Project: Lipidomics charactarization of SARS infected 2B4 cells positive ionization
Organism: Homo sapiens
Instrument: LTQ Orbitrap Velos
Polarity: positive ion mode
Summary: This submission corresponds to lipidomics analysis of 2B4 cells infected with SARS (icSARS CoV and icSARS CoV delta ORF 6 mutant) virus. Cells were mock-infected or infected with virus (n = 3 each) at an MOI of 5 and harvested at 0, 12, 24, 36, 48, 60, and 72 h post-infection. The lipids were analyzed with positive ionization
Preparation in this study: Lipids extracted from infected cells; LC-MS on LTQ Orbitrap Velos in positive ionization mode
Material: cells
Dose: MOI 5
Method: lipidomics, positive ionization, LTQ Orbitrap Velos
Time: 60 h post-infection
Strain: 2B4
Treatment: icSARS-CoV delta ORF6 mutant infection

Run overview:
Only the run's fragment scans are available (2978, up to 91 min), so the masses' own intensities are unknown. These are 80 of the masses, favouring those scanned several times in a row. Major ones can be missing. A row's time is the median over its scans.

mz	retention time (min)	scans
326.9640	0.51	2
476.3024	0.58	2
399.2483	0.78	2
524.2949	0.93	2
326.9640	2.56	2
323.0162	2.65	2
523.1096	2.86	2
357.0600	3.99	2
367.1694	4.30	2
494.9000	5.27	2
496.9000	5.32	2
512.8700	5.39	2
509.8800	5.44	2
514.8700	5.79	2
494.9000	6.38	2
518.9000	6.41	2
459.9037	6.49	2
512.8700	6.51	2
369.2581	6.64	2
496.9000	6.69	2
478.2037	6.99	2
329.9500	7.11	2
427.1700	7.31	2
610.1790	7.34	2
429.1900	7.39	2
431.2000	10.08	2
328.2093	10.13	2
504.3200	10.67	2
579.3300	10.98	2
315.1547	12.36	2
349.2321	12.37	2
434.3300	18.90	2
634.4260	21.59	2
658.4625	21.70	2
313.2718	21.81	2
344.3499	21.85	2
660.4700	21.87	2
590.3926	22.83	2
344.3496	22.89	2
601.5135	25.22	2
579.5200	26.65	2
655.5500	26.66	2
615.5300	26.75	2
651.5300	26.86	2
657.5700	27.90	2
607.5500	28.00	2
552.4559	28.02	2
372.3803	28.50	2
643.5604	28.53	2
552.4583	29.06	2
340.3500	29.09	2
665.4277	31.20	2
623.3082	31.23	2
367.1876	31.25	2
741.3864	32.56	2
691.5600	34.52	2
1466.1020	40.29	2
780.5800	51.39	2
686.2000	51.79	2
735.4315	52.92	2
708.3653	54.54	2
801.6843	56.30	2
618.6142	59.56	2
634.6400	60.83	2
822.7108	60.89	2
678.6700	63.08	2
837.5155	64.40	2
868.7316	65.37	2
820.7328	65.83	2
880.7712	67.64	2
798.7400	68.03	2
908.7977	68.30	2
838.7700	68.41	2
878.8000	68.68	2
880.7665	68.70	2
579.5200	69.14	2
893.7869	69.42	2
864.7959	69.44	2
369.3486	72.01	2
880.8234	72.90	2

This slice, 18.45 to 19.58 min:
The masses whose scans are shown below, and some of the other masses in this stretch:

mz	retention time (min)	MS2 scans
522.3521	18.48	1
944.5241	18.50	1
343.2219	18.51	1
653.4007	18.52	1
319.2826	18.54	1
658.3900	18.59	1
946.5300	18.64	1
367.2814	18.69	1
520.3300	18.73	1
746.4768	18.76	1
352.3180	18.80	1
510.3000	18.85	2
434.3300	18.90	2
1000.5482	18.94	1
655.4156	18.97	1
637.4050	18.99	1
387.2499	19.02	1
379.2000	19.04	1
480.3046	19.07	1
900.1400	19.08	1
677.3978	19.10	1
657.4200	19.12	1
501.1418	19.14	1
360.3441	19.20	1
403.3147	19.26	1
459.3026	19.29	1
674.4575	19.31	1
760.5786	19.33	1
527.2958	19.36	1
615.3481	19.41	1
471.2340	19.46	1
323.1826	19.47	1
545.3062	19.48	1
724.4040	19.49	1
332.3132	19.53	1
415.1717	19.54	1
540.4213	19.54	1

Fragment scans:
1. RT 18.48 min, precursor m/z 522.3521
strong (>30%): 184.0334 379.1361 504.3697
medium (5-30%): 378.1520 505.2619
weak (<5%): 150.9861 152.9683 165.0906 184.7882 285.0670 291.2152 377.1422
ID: The ion is C26H53NO7P+. A better scan would help confirm this. Some main peaks are unassigned, so the spectrum may be mixed.

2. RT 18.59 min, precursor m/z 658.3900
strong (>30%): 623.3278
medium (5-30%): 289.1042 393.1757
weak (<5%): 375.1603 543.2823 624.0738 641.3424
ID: The ion is C37H56NO9+. A better scan would help confirm this. Some main peaks are unassigned, so the spectrum may be mixed.

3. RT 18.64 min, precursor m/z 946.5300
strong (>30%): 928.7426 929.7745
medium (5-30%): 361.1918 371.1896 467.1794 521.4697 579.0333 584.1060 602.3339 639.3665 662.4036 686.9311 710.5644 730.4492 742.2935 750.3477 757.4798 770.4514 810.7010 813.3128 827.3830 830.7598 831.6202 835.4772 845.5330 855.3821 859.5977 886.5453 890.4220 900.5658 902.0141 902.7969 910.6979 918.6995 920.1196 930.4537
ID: Best ion formula, uncertain: C47H80NO18+. Some main peaks are unassigned, so the spectrum may be mixed.

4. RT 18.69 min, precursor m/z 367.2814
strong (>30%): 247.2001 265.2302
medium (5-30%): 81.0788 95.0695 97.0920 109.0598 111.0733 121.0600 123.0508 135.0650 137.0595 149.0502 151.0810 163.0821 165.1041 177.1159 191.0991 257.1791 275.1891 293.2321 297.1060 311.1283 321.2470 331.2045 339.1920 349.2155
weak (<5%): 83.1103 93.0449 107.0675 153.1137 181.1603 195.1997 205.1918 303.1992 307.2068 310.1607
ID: Best ion formula, uncertain: C22H39O4+. A better scan would help confirm this. Some main peaks are unassigned, so the spectrum may be mixed.

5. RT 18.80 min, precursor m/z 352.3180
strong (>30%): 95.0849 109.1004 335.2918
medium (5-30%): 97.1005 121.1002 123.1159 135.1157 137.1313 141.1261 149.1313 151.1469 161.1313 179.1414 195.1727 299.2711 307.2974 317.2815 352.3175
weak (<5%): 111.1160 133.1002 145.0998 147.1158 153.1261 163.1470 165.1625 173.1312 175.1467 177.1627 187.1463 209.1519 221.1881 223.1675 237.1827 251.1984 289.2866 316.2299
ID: The ion is C22H42NO2+. Confidence 0.99.
Peak formulas, by exact mass:
- 95.0849 C7H11+
- 97.1005 C7H13+
- 109.1004 C8H13+
- 121.1002 C9H13+
- 123.1159 C9H15+
- 135.1157 C10H15+
- 137.1313 C10H17+
- 141.1261 C9H17O+
- 149.1313 C11H17+
- 151.1469 C11H19+
- 161.1313 C12H17+
- 163.1470 C12H19+
- 173.1312 C13H17+
- 179.1414 C12H19O+
- 187.1463 C14H19+
- 195.1727 C13H23O+
- 223.1675 C14H23O2+
- 251.1984 C16H27O2+
- 299.2711 C22H35+
- 307.2974 C21H39O+
- 317.2815 C22H37O+
- 335.2918 C22H39O2+
- 352.3175 C22H42NO2+ (precursor)

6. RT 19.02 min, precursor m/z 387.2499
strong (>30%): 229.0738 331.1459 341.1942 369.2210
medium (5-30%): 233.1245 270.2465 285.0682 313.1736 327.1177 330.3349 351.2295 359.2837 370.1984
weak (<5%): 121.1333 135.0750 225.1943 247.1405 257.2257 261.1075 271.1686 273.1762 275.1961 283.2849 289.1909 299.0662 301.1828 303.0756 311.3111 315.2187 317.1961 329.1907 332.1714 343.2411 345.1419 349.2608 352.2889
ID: Best ion formula, uncertain: C24H35O4+. Some main peaks are unassigned, so the spectrum may be mixed.

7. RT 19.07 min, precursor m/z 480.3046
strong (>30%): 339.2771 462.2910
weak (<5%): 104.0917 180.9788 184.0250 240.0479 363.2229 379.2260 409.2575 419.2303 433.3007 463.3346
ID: Best ion formula, uncertain: C23H47NO7P+. A better scan would help confirm this.

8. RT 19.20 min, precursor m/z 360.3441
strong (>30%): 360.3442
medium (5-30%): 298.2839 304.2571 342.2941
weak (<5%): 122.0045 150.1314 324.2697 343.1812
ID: Best ion formula, uncertain: C21H46NO3+. A better scan would help confirm this.

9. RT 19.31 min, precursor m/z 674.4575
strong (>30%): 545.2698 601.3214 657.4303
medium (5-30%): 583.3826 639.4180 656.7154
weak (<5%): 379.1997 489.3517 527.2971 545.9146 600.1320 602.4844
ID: Best ion formula, uncertain: C39H64NO8+. A better scan would help confirm this. Some main peaks are unassigned, so the spectrum may be mixed.

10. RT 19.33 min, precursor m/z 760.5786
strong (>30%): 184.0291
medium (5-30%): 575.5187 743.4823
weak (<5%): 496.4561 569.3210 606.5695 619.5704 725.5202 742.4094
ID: The ion is C42H83NO8P+. A better scan would help confirm this. Confidence 0.90.

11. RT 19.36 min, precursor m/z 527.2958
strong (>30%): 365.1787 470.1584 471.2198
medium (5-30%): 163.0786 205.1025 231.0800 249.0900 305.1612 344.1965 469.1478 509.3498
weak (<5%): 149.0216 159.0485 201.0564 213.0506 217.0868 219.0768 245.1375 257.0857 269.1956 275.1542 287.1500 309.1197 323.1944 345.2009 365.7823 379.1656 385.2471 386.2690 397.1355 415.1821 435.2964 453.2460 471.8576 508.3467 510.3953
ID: Best ion formula, uncertain: C31H43O7+. A better scan would help confirm this. Some main peaks are unassigned, so the spectrum may be mixed.

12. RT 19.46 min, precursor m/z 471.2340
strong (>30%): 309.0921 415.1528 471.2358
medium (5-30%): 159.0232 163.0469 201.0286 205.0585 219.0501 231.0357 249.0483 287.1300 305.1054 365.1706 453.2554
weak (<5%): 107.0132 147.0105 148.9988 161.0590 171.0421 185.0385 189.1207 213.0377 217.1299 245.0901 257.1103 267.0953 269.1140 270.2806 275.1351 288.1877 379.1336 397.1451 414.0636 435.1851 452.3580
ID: The ion is C27H35O7+. A better scan would help confirm this. Some main peaks are unassigned, so the spectrum may be mixed.

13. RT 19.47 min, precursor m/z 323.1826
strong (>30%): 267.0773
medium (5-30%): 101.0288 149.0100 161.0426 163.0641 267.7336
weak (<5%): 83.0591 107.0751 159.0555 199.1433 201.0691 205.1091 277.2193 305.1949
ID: Best ion formula, uncertain: C18H27O5+. A better scan would help confirm this. Some main peaks are unassigned, so the spectrum may be mixed.

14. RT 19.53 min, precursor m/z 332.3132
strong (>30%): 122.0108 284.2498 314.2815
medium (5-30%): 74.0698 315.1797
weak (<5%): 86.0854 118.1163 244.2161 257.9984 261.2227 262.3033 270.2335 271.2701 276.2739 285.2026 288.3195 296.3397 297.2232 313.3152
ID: Best ion formula, uncertain: C19H42NO3+. A better scan would help confirm this.

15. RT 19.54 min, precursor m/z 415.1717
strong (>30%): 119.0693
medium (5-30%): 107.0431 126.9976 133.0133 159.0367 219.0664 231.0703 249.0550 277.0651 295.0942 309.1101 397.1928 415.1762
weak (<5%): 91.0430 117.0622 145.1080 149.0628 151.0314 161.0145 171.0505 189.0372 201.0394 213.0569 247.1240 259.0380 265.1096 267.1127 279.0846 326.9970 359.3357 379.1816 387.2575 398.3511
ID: The ion is C23H27O7+. A better scan would help confirm this. Confidence 0.94.
Peak formulas, by exact mass:
- 119.0693 C5H11O3+
- 295.0942 C18H15O4+
- 309.1101 C19H17O4+
- 415.1762 C23H27O7+ (precursor)

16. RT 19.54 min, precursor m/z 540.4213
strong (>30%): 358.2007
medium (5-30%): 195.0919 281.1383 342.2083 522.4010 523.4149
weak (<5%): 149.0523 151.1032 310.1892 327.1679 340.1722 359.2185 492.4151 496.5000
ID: Best ion formula, uncertain: C31H58NO6+. A better scan would help confirm this. Some main peaks are unassigned, so the spectrum may be mixed.

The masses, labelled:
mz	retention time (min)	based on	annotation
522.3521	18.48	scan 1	probably C26H53NO7P+ (the spectrum may be mixed)
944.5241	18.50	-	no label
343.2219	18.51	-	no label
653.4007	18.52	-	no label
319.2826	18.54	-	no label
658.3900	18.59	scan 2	probably C37H56NO9+ (the spectrum may be mixed)
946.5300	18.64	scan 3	tentatively C47H80NO18+ (the spectrum may be mixed)
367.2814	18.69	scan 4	tentatively C22H39O4+ (the spectrum may be mixed)
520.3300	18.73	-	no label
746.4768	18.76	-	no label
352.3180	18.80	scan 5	C22H42NO2+
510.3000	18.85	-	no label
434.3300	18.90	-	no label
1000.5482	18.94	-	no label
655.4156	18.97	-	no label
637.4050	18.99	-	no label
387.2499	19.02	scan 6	tentatively C24H35O4+ (the spectrum may be mixed)
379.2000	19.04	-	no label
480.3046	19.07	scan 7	tentatively C23H47NO7P+
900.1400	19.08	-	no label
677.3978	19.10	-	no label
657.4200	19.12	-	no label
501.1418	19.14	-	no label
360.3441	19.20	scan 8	tentatively C21H46NO3+
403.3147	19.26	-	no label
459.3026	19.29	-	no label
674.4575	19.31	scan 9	tentatively C39H64NO8+ (the spectrum may be mixed)
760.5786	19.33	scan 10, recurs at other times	probably C42H83NO8P+ (perhaps background, or a peak's tail)
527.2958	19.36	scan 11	tentatively C31H43O7+ (the spectrum may be mixed)
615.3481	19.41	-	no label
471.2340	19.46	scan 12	probably C27H35O7+ (the spectrum may be mixed)
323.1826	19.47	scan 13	tentatively C18H27O5+ (the spectrum may be mixed)
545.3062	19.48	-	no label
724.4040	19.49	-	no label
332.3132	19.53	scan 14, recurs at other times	tentatively C19H42NO3+ (perhaps background, or a peak's tail)
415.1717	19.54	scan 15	probably C23H27O7+
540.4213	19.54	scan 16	tentatively C31H58NO6+ (the spectrum may be mixed)